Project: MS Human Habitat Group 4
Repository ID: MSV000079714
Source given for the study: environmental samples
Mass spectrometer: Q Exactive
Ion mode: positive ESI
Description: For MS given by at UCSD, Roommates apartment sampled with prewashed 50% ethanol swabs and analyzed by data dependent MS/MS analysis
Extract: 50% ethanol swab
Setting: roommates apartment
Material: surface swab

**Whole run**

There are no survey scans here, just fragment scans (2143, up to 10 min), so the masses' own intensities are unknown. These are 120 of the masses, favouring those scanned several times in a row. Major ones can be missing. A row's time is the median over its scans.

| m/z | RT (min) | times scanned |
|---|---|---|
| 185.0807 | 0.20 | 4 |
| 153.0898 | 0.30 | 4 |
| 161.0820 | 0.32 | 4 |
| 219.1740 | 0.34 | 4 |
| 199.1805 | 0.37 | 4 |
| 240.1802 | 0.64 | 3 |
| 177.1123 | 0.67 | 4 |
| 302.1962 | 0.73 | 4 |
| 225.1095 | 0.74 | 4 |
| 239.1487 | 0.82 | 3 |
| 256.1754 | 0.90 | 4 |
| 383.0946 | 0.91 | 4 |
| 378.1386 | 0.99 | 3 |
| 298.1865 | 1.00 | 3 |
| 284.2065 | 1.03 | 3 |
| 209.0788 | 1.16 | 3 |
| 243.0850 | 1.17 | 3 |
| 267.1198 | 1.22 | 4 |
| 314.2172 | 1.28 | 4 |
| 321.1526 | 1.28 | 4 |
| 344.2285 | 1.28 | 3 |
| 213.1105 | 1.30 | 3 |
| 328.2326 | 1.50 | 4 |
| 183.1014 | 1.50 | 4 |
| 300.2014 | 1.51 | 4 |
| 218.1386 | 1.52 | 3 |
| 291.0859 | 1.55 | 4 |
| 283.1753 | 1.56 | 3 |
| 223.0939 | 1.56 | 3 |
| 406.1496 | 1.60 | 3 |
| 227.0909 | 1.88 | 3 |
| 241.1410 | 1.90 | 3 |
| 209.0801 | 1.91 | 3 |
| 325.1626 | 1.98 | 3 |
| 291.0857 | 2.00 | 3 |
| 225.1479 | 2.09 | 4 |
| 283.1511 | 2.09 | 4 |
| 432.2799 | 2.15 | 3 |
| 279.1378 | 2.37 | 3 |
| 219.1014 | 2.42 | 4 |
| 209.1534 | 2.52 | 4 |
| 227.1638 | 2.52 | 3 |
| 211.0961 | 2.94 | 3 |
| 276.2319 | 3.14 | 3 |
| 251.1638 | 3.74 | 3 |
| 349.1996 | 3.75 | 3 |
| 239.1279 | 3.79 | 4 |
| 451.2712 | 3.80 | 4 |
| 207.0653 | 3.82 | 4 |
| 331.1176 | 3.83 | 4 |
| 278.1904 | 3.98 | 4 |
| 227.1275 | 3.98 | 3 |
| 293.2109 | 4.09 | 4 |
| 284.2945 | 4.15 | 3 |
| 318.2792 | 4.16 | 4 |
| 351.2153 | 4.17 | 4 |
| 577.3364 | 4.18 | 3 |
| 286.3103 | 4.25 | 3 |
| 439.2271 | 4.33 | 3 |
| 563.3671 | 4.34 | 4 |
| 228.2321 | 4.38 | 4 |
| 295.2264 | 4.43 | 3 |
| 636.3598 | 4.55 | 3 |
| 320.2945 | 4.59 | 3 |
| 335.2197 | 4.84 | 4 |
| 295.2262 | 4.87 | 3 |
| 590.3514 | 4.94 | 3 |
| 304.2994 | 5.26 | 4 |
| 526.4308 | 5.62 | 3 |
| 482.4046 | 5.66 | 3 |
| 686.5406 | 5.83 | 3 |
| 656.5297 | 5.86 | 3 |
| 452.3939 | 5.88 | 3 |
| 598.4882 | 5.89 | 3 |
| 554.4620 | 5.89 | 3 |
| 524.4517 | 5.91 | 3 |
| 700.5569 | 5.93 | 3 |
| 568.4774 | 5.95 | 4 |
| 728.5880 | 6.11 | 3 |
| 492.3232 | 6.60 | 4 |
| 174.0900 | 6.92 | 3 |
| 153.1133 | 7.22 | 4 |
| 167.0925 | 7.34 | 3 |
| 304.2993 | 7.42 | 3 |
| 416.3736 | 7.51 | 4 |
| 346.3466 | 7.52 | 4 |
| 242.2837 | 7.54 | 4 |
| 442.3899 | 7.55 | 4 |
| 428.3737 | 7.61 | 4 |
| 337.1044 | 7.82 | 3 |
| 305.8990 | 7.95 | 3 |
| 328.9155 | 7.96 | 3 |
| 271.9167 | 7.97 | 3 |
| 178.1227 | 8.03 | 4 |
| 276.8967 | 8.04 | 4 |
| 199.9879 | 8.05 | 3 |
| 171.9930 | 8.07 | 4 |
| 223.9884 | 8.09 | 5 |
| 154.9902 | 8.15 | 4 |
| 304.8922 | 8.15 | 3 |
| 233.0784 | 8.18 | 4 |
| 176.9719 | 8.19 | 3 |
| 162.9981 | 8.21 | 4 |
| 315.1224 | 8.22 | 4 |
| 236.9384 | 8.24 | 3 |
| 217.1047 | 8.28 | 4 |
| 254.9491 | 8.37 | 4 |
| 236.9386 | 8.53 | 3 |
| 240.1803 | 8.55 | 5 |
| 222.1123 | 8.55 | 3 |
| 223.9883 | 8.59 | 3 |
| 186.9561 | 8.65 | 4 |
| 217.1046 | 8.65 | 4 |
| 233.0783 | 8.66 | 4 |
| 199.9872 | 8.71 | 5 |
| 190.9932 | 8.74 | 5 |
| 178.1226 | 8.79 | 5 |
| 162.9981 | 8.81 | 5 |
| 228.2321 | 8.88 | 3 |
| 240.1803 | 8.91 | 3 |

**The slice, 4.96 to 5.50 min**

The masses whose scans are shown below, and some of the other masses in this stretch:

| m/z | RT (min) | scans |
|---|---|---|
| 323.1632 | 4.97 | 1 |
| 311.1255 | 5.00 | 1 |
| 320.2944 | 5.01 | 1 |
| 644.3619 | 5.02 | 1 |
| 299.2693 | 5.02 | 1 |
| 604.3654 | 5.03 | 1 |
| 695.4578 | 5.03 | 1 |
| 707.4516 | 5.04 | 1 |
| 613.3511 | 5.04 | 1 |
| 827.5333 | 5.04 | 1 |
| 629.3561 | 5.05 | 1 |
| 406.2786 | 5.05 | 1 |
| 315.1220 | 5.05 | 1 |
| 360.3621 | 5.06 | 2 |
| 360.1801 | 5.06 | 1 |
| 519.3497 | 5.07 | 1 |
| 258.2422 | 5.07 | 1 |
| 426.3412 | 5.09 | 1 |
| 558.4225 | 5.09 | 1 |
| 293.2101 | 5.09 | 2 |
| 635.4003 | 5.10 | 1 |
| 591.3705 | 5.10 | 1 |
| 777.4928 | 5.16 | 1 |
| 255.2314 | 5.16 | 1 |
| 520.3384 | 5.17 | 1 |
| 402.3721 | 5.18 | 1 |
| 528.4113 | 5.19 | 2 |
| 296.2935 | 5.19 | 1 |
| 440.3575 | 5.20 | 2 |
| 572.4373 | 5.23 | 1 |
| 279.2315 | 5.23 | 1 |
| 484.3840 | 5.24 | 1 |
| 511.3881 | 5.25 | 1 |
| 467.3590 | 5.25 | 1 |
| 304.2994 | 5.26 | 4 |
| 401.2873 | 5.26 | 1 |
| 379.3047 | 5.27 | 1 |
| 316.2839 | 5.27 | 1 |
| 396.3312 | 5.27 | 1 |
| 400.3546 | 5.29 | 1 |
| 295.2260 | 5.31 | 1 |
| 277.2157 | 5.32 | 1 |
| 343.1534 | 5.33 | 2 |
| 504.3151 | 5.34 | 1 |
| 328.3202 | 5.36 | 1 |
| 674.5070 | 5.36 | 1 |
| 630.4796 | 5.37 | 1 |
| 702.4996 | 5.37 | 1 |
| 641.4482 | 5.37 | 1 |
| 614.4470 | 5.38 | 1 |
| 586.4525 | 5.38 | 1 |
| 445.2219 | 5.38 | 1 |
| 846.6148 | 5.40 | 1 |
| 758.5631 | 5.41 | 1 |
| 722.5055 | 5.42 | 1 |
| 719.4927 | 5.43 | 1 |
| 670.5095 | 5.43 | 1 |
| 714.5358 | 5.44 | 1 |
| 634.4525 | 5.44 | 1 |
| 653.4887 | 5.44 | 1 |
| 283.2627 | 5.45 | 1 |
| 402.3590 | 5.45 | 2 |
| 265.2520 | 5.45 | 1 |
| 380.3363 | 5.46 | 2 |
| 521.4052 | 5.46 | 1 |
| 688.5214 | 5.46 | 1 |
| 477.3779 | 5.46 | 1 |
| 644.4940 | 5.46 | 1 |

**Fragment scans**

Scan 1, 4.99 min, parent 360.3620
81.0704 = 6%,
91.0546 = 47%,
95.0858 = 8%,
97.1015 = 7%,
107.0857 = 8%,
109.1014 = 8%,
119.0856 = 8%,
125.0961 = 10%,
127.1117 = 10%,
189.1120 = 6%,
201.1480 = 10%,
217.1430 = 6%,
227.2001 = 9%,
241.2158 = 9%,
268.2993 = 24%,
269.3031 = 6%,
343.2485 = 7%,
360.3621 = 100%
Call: Tentatively Cetalkonium, CCCCCCCCCCCCCCCC[N+](C)(C)Cc1ccccc1 or a related isomer (C25H46N, [M]+). Likely class: Benzene and substituted derivatives.
Peak assignments:
  360.3621 C25H46N+ (precursor)
  268.2993 C18H38N+ loss of C7H8
  119.0856 C9H11+
  109.1014 C8H13+
  107.0857 C8H11+
  97.1015 C7H13+
  95.0858 C7H11+
  91.0546 C7H7+
  81.0704 C6H9+

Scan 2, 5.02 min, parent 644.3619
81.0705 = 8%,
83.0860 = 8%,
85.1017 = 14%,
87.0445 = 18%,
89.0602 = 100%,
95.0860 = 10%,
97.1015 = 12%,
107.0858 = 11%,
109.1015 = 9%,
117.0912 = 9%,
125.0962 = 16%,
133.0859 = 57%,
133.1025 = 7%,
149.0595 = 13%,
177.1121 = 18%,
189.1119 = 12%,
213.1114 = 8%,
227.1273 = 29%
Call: Ranked ion formulas (unconfirmed): C32H54NO12+ 0.26. Fragments with one fitting formula: 125.0962 C8H13O+, 117.0912 C6H13O2+, 109.1015 C8H13+, 107.0858 C8H11+, 97.1015 C7H13+, 95.0860 C7H11+, 89.0602 C4H9O2+, 87.0445 C4H7O2+, 85.1017 C6H13+, 83.0860 C6H11+, 81.0705 C6H9+. Possible markers: 89.0602 (polyethylene glycol unit).

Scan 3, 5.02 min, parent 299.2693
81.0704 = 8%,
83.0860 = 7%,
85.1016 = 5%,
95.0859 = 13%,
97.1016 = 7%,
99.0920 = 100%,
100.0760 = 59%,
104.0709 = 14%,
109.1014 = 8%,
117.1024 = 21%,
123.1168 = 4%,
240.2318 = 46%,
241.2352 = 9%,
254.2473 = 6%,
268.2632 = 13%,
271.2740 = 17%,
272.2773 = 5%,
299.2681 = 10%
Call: C17H35N2O2+; most likely C17H34N2O2 as [M+H]+. No structure assigned.
Ranked candidates for C17H34N2O2 [M+H]+:
  CCCCCCCCCCCC(=O)NCCCN(C)C=O (in silico), p=8%
  CCCCCCCCCCCC(=O)NCCCCNC=O (in silico), p=3%
  not listed, p=89%
Peak assignments:
  299.2681 C17H35N2O2+ (precursor)
  271.2740 C16H35N2O+ loss of CO
  254.2473 C16H32NO+ loss of CH3NO
  240.2318 C15H30NO+ loss of C2H5NO
  123.1168 C9H15+ loss of C8H20N2O2
  117.1024 C5H13N2O+ loss of C12H22O
  109.1014 C8H13+ loss of C9H22N2O2
  104.0709 C4H10NO2+ loss of C13H25N
  100.0760 C5H10NO+ loss of C12H25NO
  99.0920 C5H11N2+
  97.1016 C7H13+
  95.0859 C7H11+
  85.1016 C6H13+
  83.0860 C6H11+
  81.0704 C6H9+

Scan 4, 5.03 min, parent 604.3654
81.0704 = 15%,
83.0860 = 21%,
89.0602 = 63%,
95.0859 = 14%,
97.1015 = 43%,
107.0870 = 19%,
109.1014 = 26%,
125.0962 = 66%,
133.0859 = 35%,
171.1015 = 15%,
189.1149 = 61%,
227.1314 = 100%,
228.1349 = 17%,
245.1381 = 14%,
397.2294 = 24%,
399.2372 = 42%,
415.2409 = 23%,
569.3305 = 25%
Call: The ion is C30H54NO11+.
Peak assignments:
  569.3305 C30H49O10+ loss of H2O + NH3
  399.2372 C21H35O7+
  245.1381 C12H21O5+
  227.1314 C15H17NO+•
  189.1149 C12H15NO+•
  171.1015 C9H15O3+
  125.0962 C8H13O+
  109.1014 C8H13+
  97.1015 C7H13+
  95.0859 C7H11+
  89.0602 C4H9O2+
  83.0860 C6H11+
  81.0704 C6H9+

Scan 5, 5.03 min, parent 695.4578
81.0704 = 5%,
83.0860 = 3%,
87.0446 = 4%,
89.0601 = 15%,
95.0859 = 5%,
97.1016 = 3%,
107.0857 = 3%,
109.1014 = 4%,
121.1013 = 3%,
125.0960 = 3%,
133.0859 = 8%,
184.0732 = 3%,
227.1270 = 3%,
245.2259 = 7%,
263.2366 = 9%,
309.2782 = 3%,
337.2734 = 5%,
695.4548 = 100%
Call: Ion formula probably C33H68NaO13+. Another ion of the same compound would help confirm this.
Peak assignments:
  695.4548 C33H68NaO13+ (precursor)
  337.2734 C21H37O3+
  309.2782 C20H37O2+
  263.2366 C18H31O+
  245.2259 C18H29+
  227.1270 C12H19O4+
  125.0960 C8H13O+
  121.1013 C9H13+
  109.1014 C8H13+
  107.0857 C8H11+
  97.1016 C7H13+
  95.0859 C7H11+
  89.0601 C4H9O2+
  87.0446 C4H7O2+
  83.0860 C6H11+
  81.0704 C6H9+

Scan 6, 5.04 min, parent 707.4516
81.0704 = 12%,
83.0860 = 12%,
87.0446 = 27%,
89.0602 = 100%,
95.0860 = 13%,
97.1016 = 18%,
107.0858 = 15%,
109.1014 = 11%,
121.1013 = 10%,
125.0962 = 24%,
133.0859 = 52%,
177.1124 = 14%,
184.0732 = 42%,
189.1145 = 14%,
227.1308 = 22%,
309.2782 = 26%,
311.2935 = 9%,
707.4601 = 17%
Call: Fragments with one fitting formula: 125.0962 C8H13O+, 121.1013 C9H13+, 109.1014 C8H13+, 107.0858 C8H11+, 97.1016 C7H13+, 95.0860 C7H11+, 89.0602 C4H9O2+, 87.0446 C4H7O2+, 83.0860 C6H11+, 81.0704 C6H9+. Possible markers: 89.0602 (polyethylene glycol unit).

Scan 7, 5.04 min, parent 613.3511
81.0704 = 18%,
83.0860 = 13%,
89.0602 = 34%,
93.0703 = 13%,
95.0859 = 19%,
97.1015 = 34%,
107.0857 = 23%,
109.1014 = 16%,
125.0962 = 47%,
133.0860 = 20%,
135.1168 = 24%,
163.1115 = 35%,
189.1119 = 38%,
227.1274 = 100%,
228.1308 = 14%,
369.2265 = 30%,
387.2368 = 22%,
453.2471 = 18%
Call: Fragments with one fitting formula: 163.1115 C11H15O+, 135.1168 C10H15+, 125.0962 C8H13O+, 109.1014 C8H13+, 107.0857 C8H11+, 97.1015 C7H13+, 95.0859 C7H11+, 93.0703 C7H9+, 89.0602 C4H9O2+, 83.0860 C6H11+, 81.0704 C6H9+. Possible markers: 89.0602 (polyethylene glycol unit).

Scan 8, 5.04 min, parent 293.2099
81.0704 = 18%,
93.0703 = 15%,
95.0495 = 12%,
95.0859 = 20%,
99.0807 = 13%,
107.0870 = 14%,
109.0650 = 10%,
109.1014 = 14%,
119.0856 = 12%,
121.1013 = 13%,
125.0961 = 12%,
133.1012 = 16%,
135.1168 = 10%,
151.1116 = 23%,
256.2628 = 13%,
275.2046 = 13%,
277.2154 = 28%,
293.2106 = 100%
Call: The ion is C18H29O3+. Likely class: Fatty Acyls.
Peak assignments:
  293.2106 C18H29O3+ (precursor)
  151.1116 C10H15O+ loss of C8H14O2
  135.1168 C10H15+ loss of C8H14O3
  125.0961 C8H13O+ loss of C10H16O2
  121.1013 C9H13+ loss of C9H16O3
  119.0856 C9H11+ loss of C9H18O3
  109.1014 C8H13+ loss of C10H16O3
  109.0650 C7H9O+ loss of C11H20O2
  99.0807 C6H11O+ loss of C12H18O2
  95.0859 C7H11+ loss of C11H18O3
  95.0495 C6H7O+ loss of C12H22O2
  93.0703 C7H9+
  81.0704 C6H9+

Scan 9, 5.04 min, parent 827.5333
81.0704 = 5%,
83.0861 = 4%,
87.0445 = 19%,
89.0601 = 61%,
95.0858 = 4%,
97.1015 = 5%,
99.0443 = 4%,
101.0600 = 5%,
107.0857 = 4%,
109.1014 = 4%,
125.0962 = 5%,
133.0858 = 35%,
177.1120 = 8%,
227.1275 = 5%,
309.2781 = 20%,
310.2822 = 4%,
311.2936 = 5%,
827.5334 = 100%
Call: Ion formula probably C39H80NaO16+. Another ion of the same compound would help confirm this.
Peak assignments:
  827.5334 C39H80NaO16+ (precursor)
  311.2936 C20H39O2+
  309.2781 C20H37O2+
  227.1275 C12H19O4+
  177.1120 C8H17O4+
  125.0962 C8H13O+
  109.1014 C8H13+
  107.0857 C8H11+
  101.0600 C5H9O2+
  99.0443 C5H7O2+
  97.1015 C7H13+
  95.0858 C7H11+
  89.0601 C4H9O2+
  87.0445 C4H7O2+
  83.0861 C6H11+
  81.0704 C6H9+

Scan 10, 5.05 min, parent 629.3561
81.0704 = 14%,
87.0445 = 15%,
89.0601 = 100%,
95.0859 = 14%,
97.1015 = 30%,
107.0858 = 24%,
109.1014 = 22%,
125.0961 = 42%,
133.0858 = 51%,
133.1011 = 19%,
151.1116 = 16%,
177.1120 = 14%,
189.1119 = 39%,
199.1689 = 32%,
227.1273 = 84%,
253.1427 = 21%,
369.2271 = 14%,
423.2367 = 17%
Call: Fragments with one fitting formula: 151.1116 C10H15O+, 125.0961 C8H13O+, 109.1014 C8H13+, 107.0858 C8H11+, 97.1015 C7H13+, 95.0859 C7H11+, 89.0601 C4H9O2+, 87.0445 C4H7O2+, 81.0704 C6H9+. Possible markers: 89.0601 (polyethylene glycol unit).

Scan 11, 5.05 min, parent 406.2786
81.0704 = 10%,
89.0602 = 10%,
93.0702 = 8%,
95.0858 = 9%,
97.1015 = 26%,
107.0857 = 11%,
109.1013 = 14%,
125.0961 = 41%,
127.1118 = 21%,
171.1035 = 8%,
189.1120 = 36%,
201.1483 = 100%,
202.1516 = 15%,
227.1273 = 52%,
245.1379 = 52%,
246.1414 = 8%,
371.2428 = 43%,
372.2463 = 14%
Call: Ion formula probably C20H40NO7+.
Peak assignments:
  371.2428 C20H35O6+ loss of H2O + NH3
  245.1379 C12H21O5+ loss of C8H19NO2
  201.1483 C11H21O3+
  189.1120 C9H17O4+
  127.1118 C8H15O+
  125.0961 C8H13O+
  109.1013 C8H13+
  107.0857 C8H11+
  97.1015 C7H13+
  95.0858 C7H11+
  93.0702 C7H9+
  89.0602 C4H9O2+
  81.0704 C6H9+

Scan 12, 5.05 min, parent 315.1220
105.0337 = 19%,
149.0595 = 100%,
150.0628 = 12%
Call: Likely Diethylene glycol dibenzoate, O=C(OCCOCCOC(=O)c1ccccc1)c1ccccc1 or a close isomer (C18H18O5, [M+H]+).
Ranked candidates for C18H18O5 [M+H]+:
  Diethylene glycol dibenzoate, O=C(OCCOCCOC(=O)c1ccccc1)c1ccccc1, p=42%
  not listed, p=58%
Peak assignments:
  149.0595 C9H9O2+ loss of C9H10O3
  105.0337 C7H5O+

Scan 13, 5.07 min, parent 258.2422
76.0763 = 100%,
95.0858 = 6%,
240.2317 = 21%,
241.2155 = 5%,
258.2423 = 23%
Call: [M+H]+ of Lauric isopropanolamide (C15H31NO2); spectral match. CCCCCCCCCCCC(=O)NCC(C)O Branching and double-bond position are not determined by this spectrum. Belongs to Lipids and lipid-like molecules > Fatty Acyls.
Peak assignments:
  258.2423 C15H32NO2+ (precursor)
  241.2155 C15H29O2+ loss of NH3
  240.2317 C15H30NO+ loss of H2O
  95.0858 C7H11+
  76.0763 C3H10NO+ loss of C12H22O

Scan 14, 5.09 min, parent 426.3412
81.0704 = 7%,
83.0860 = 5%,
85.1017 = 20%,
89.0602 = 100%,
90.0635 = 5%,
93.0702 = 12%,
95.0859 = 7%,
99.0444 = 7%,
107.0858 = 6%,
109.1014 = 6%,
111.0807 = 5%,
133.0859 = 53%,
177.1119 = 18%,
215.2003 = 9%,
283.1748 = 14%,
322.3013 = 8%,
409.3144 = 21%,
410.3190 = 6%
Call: C21H48NO7+; most likely C21H44O7 as [M+NH4]+. No structure assigned. Likely class: Organooxygen compounds.
Ranked candidates for C21H44O7 [M+NH4]+:
  CCCCCCCCCOCCOCCOCCOCCOCCOCCO, p=49%
  not listed, p=51%
Peak assignments:
  409.3144 C21H45O7+ loss of NH3
  283.1748 C12H27O7+ loss of C9H21N
  215.2003 C13H27O2+
  177.1119 C8H17O4+
  111.0807 C7H11O+
  109.1014 C8H13+
  107.0858 C8H11+
  99.0444 C5H7O2+
  95.0859 C7H11+
  93.0702 C7H9+
  89.0602 C4H9O2+
  85.1017 C6H13+
  83.0860 C6H11+
  81.0704 C6H9+

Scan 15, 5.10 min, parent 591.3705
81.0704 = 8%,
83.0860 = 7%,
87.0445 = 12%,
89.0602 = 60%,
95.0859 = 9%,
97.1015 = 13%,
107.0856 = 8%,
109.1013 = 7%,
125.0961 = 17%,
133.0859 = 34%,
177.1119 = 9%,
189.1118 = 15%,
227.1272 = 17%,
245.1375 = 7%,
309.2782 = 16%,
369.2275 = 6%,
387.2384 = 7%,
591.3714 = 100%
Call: Tentatively CCCCCCCCCC(=O)OCCOCCOCCOCCOCCOCCOCCOCCOCCO (C28H56O11, [M+Na]+). Another ion of the same compound would help confirm this.
Peak assignments:
  591.3714 C28H56NaO11+ (precursor)
  309.2782 C20H37O2+
  245.1375 C12H21O5+
  227.1272 C12H19O4+
  189.1118 C9H17O4+
  177.1119 C8H17O4+
  125.0961 C8H13O+
  109.1013 C8H13+
  107.0856 C8H11+
  97.1015 C7H13+
  95.0859 C7H11+
  89.0602 C4H9O2+
  87.0445 C4H7O2+
  83.0860 C6H11+
  81.0704 C6H9+

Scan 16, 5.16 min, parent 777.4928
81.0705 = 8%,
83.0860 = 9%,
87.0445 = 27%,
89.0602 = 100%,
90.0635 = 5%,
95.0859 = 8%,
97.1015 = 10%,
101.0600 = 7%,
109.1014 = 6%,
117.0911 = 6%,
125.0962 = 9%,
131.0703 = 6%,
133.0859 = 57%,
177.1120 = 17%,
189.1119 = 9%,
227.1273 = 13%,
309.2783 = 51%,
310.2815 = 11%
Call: Fragments with one fitting formula: 131.0703 C6H11O3+, 125.0962 C8H13O+, 117.0911 C6H13O2+, 109.1014 C8H13+, 101.0600 C5H9O2+, 97.1015 C7H13+, 95.0859 C7H11+, 89.0602 C4H9O2+, 87.0445 C4H7O2+, 83.0860 C6H11+, 81.0705 C6H9+. Possible markers: 89.0602 (polyethylene glycol unit).

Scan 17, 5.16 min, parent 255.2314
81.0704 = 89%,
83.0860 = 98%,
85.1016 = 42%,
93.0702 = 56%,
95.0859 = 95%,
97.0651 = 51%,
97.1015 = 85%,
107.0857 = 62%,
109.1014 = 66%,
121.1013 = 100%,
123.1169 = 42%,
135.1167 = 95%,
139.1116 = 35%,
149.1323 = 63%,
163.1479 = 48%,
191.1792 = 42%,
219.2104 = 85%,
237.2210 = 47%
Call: The ion is C16H31O2+. Likely class: Fatty Acyls.
Peak assignments:
  237.2210 C16H29O+ loss of H2O
  219.2104 C16H27+ loss of 2 H2O
  191.1792 C14H23+
  139.1116 C9H15O+ loss of C7H16O
  135.1167 C10H15+
  123.1169 C9H15+ loss of C7H16O2
  121.1013 C9H13+
  109.1014 C8H13+ loss of C8H18O2
  107.0857 C8H11+
  97.1015 C7H13+ loss of C9H18O2
  97.0651 C6H9O+ loss of C10H22O
  95.0859 C7H11+ loss of C9H20O2
  93.0702 C7H9+
  85.1016 C6H13+ loss of C10H18O2
  83.0860 C6H11+ loss of C10H20O2
  81.0704 C6H9+ loss of C10H22O2

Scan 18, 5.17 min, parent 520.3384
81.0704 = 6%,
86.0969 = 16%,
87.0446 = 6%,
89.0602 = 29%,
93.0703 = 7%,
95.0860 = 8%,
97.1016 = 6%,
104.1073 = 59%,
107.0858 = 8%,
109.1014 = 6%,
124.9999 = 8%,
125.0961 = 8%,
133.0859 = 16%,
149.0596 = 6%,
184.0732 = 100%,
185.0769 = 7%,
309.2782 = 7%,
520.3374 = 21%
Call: LPC 18:2, C26H50NO7P, [M+H]+; lysophosphatidylcholine by its class-specific fragments.
Peak assignments:
  520.3374 C26H51NO7P+ (precursor)
  309.2782 C20H37O2+
  184.0732 C5H15NO4P+
  149.0596 C9H9O2+
  125.0961 C8H13O+
  124.9999 C2H6O4P+
  109.1014 C8H13+
  107.0858 C8H11+
  104.1073 C5H14NO+
  97.1016 C7H13+
  95.0860 C7H11+
  93.0703 C7H9+
  87.0446 C4H7O2+
  86.0969 C5H12N+
  81.0704 C6H9+

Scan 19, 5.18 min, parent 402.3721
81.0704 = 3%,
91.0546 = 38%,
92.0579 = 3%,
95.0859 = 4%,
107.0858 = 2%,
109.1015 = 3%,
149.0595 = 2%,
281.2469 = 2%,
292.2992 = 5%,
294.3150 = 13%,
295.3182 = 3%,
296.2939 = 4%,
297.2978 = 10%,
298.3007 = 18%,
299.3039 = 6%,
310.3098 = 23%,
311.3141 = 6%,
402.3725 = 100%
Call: The ion is C27H48NO+.
Ranked candidates for C27H48NO [M]+:
  benzyl-[(12R)-12-hydroxyoctadec-9-enyl]-dimethylazanium, CCCCCCC(O)CC=CCCCCCCCC[N+](C)(C)Cc1ccccc1, p=10%
  not listed, p=90%
Peak assignments:
  402.3725 C27H48NO+ (precursor)
  310.3098 C20H40NO+ loss of C7H8
  296.2939 C19H38NO+ loss of C8H10
  294.3150 C20H40N+ loss of C7H8O
  292.2992 C20H38N+ loss of C7H10O
  109.1015 C8H13+
  107.0858 C8H11+
  95.0859 C7H11+
  91.0546 C7H7+
  81.0704 C6H9+

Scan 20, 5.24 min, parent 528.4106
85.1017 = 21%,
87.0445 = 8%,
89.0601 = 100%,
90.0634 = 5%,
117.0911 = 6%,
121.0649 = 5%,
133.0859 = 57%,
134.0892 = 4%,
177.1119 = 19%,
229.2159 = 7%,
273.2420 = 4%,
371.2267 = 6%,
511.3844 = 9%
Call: C26H58NO9+; most likely C26H54O9 as [M+NH4]+. No structure assigned. Likely class: Organooxygen compounds.
Ranked candidates for C26H54O9 [M+NH4]+:
  CCCCCCCCCCOCCOCCOCCOCCOCCOCCOCCOCCO, p=46%
  CC(C)CCCCCCCOCCOCCOCCOCCOCCOCCOCCOCCO, p=5%
  not listed, p=49%
Peak assignments:
  511.3844 C26H55O9+ loss of NH3
  371.2267 C16H35O9+ loss of C10H23N
  273.2420 C16H33O3+
  229.2159 C14H29O2+
  177.1119 C8H17O4+
  121.0649 C8H9O+
  117.0911 C6H13O2+
  89.0601 C4H9O2+
  87.0445 C4H7O2+
  85.1017 C6H13+

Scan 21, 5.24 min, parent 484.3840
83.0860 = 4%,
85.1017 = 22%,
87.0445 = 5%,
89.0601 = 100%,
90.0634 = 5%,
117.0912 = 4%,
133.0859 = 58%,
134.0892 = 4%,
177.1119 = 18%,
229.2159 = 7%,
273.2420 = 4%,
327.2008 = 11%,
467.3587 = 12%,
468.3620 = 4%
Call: Tentatively CCCCCCCCCCOCCOCCOCCOCCOCCOCCOCCO or a related isomer (C24H50O8, [M+NH4]+). Likely class: Organooxygen compounds.
Peak assignments:
  467.3587 C24H51O8+ loss of NH3
  327.2008 C14H31O8+ loss of C10H23N
  229.2159 C14H29O2+
  177.1119 C8H17O4+
  117.0912 C6H13O2+
  89.0601 C4H9O2+
  87.0445 C4H7O2+
  85.1017 C6H13+
  83.0860 C6H11+

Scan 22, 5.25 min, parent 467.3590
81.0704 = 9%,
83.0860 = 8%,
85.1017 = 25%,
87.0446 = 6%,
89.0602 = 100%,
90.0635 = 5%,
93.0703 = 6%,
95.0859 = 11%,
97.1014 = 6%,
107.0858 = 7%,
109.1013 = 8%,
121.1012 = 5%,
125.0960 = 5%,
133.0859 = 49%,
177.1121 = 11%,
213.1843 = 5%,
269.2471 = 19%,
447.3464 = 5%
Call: Appears at about the same time as scan 21, and together they fit one molecule, C24H50O8, as [M+NH4]+ there and [M+H]+ here. The ion is then C24H51O8+.
Peak assignments:
  213.1843 C13H25O2+
  177.1121 C8H17O4+
  125.0960 C8H13O+
  121.1012 C9H13+
  109.1013 C8H13+
  107.0858 C8H11+
  97.1014 C7H13+
  95.0859 C7H11+
  93.0703 C7H9+
  89.0602 C4H9O2+
  87.0446 C4H7O2+
  85.1017 C6H13+
  83.0860 C6H11+
  81.0704 C6H9+

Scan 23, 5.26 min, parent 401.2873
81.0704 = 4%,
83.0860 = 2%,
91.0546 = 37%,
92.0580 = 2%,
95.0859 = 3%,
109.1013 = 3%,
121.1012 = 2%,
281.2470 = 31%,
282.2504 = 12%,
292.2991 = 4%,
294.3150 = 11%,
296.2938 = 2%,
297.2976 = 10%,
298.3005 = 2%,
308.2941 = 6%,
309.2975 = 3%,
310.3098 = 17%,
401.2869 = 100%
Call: C20H42NaO6+; most likely C20H42O6 as [M+Na]+. No structure assigned. Likely class: Organooxygen compounds. Another ion of the same compound would help confirm this.
Peak assignments:
  401.2869 C20H42NaO6+ (precursor)
  281.2470 C18H33O2+
  121.1012 C9H13+
  109.1013 C8H13+
  95.0859 C7H11+
  91.0546 C7H7+
  83.0860 C6H11+
  81.0704 C6H9+

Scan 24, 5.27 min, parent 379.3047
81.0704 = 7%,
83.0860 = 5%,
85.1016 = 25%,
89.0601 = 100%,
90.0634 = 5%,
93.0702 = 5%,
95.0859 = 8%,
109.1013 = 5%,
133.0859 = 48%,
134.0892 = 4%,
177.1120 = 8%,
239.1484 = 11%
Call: Appears at about the same time as scan 23, and together they fit one molecule, C20H42O6, as [M+Na]+ there and [M+H]+ here. That would make the ion C20H43O6+.
Peak assignments:
  239.1484 C10H23O6+ loss of C10H20
  177.1120 C8H17O4+
  109.1013 C8H13+
  95.0859 C7H11+
  93.0702 C7H9+
  89.0601 C4H9O2+
  85.1016 C6H13+
  83.0860 C6H11+
  81.0704 C6H9+

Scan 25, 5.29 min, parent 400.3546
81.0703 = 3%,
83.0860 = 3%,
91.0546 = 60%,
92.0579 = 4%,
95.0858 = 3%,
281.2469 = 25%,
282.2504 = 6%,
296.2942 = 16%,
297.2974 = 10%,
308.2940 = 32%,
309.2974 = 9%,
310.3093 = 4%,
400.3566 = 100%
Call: Ion formula probably C25H47NNaO+.
Peak assignments:
  400.3566 C25H47NNaO+ (precursor)
  310.3093 C20H40NO+ loss of C5H7Na
  308.2940 C20H38NO+ loss of C5H9Na
  296.2942 C19H38NO+ loss of C6H9Na
  95.0858 C7H11+
  91.0546 C7H7+
  83.0860 C6H11+
  81.0703 C6H9+

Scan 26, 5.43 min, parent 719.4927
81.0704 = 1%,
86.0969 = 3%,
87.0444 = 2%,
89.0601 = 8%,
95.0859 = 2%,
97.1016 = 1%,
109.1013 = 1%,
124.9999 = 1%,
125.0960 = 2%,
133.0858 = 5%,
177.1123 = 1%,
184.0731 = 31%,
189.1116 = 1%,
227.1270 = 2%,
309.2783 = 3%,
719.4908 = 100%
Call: Fragments with one fitting formula: 125.0960 C8H13O+, 95.0859 C7H11+, 89.0601 C4H9O2+, 87.0444 C4H7O2+, 86.0969 C5H12N+. Possible markers: 89.0601 (polyethylene glycol unit).

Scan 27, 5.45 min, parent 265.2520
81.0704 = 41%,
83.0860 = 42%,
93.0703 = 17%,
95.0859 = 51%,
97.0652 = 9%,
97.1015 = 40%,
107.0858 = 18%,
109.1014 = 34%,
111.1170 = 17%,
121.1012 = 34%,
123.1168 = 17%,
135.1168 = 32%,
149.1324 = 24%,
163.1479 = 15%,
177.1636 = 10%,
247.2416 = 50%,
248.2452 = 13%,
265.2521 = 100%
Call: The ion is C18H33O+. Likely class: Fatty Acyls.
Peak assignments:
  265.2521 C18H33O+ (precursor)
  247.2416 C18H31+ loss of H2O
  177.1636 C13H21+ loss of C5H12O
  163.1479 C12H19+ loss of C6H14O
  149.1324 C11H17+ loss of C7H16O
  135.1168 C10H15+ loss of C8H18O
  123.1168 C9H15+ loss of C9H18O
  121.1012 C9H13+ loss of C9H20O
  111.1170 C8H15+ loss of C10H18O
  109.1014 C8H13+ loss of C10H20O
  107.0858 C8H11+ loss of C10H22O
  97.1015 C7H13+ loss of C11H20O
  97.0652 C6H9O+ loss of C12H24
  95.0859 C7H11+ loss of C11H22O
  93.0703 C7H9+ loss of C11H24O
  83.0860 C6H11+ loss of C12H22O
  81.0704 C6H9+ loss of C12H24O

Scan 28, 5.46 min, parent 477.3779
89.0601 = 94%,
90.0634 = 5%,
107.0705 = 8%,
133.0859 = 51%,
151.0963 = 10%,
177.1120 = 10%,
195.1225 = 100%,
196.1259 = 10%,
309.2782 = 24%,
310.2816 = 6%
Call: The ion is C26H53O7+. Another ion of the same compound would help confirm this.
Peak assignments:
  195.1225 C8H19O5+
  151.0963 C6H15O4+
  107.0705 C4H11O3+

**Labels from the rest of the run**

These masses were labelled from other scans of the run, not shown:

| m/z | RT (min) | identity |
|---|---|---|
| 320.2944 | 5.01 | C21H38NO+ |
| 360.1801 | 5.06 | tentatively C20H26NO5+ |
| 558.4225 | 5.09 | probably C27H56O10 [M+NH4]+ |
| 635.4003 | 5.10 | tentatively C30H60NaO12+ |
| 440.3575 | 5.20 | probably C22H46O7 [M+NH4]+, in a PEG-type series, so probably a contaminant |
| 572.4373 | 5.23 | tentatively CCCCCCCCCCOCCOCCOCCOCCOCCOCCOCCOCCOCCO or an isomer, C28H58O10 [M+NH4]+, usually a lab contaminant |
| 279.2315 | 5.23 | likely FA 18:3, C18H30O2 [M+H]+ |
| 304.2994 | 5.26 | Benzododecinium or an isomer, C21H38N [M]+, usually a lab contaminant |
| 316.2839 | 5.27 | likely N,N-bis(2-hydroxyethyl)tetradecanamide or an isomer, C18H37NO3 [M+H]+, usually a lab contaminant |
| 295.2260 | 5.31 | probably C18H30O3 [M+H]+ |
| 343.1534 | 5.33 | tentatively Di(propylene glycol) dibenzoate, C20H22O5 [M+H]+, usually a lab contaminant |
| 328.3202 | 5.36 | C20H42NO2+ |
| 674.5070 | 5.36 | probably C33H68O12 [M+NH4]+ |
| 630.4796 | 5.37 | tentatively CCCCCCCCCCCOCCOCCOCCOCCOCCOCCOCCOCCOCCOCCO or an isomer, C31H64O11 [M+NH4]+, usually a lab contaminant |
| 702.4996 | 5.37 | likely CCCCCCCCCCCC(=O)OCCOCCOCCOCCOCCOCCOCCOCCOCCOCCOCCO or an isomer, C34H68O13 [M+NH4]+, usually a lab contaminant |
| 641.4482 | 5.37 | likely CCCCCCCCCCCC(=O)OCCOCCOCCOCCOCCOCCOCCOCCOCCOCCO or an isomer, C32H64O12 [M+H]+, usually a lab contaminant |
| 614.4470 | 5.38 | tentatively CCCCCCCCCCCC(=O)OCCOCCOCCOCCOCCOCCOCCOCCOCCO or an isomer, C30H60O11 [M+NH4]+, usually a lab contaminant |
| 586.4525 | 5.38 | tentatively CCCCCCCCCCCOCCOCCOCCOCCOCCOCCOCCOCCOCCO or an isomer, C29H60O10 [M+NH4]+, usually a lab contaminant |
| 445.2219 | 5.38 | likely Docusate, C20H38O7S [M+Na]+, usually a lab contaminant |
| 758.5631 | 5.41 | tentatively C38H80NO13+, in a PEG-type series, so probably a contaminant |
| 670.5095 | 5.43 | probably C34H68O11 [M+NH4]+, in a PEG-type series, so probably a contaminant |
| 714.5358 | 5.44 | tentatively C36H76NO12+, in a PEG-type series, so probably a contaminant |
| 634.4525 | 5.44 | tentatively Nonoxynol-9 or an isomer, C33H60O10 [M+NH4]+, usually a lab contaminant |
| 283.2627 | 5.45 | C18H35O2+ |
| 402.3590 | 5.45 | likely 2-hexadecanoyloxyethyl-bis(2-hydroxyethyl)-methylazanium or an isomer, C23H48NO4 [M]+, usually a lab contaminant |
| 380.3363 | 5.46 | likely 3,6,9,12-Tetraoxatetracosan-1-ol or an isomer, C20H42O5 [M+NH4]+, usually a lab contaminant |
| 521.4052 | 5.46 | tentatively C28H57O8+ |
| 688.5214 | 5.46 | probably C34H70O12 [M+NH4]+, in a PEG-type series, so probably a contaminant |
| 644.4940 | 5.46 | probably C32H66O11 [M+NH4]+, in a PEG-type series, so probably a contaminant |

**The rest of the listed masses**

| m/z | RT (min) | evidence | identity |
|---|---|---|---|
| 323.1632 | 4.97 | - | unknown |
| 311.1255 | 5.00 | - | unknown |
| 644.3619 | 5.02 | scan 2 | unknown |
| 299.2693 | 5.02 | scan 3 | probably C17H34N2O2 [M+H]+ |
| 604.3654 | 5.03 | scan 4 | C30H54NO11+ |
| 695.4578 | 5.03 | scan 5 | tentatively C33H68NaO13+ |
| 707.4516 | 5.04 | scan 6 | unknown |
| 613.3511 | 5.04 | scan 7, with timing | probably [M+2Na-H]+ of the molecule that gives 591.3705 (tentatively CCCCCCCCCC(=O)OCCOCCOCCOCCOCCOCCOCCOCCOCCO), usually a lab contaminant |
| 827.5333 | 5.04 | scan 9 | tentatively C39H80NaO16+ |
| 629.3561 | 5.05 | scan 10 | unknown |
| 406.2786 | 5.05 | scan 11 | tentatively C20H40NO7+ |
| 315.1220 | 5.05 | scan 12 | likely Diethylene glycol dibenzoate or an isomer, C18H18O5 [M+H]+, usually a lab contaminant |
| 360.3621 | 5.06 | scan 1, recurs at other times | tentatively Cetalkonium or an isomer, C25H46N [M]+, usually a lab contaminant (perhaps background, or a peak's tail) |
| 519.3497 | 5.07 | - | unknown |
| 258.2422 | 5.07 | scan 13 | putatively Lauric isopropanolamide or an isomer, C15H31NO2 [M+H]+ |
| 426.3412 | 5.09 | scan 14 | probably C21H44O7 [M+NH4]+ |
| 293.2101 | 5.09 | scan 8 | C18H29O3+ |
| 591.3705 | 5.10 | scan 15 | tentatively CCCCCCCCCC(=O)OCCOCCOCCOCCOCCOCCOCCOCCOCCO, C28H56O11 [M+Na]+, usually a lab contaminant |
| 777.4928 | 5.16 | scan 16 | unknown |
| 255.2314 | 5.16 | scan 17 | C16H31O2+ |
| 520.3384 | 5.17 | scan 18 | LPC 18:2, C26H50NO7P [M+H]+ |
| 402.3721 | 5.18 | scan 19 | C27H48NO+ |
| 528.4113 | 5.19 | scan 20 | probably C26H54O9 [M+NH4]+, in a PEG-type series, so probably a contaminant |
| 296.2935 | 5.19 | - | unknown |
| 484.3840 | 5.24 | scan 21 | tentatively CCCCCCCCCCOCCOCCOCCOCCOCCOCCOCCO or an isomer, C24H50O8 [M+NH4]+, usually a lab contaminant |
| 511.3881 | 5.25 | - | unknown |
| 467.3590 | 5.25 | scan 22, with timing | probably [M+H]+ of the molecule that gives 484.3840 (tentatively CCCCCCCCCCOCCOCCOCCOCCOCCOCCOCCO or an isomer), usually a lab contaminant |
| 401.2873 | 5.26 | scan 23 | probably C20H42O6 [M+Na]+ |
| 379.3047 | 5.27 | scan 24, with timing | probably [M+H]+ of the molecule that gives 401.2873 (C20H42O6) |
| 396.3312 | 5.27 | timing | probably [M+NH4]+ of the molecule that gives 401.2873 (C20H42O6) |
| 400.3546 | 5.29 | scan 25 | tentatively C25H47NNaO+ |
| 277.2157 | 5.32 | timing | probably [M+H-H2O]+ of the molecule that gives 295.2260 (C18H30O3) |
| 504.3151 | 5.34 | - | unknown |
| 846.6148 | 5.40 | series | probably a PEG-type polymer or detergent, in a series 44.026 Da apart in neutral mass |
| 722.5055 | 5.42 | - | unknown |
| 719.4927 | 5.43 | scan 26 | unknown |
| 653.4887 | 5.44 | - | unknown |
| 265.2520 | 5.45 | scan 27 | C18H33O+ |
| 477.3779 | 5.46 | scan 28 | probably C26H53O7+ |

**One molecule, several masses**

- At 5.10 min, 2 masses probably come from one molecule, tentatively CCCCCCCCCC(=O)OCCOCCOCCOCCOCCOCCOCCOCCOCCO (C28H56O11), usually a lab contaminant: 591.3705 [M+Na]+ and 613.3511 [M+2Na-H]+.
- At 5.24 min, 2 masses probably come from one molecule, tentatively CCCCCCCCCCOCCOCCOCCOCCOCCOCCOCCO or an isomer (C24H50O8), usually a lab contaminant: 484.3840 [M+NH4]+ and 467.3590 [M+H]+.
- At 5.26 min, 3 masses probably come from one molecule, C20H42O6: 401.2873 [M+Na]+, 379.3047 [M+H]+ and 396.3312 [M+NH4]+.
- At 5.31 min, 2 masses probably come from one molecule, C18H30O3: 295.2260 [M+H]+ and 277.2157 [M+H-H2O]+.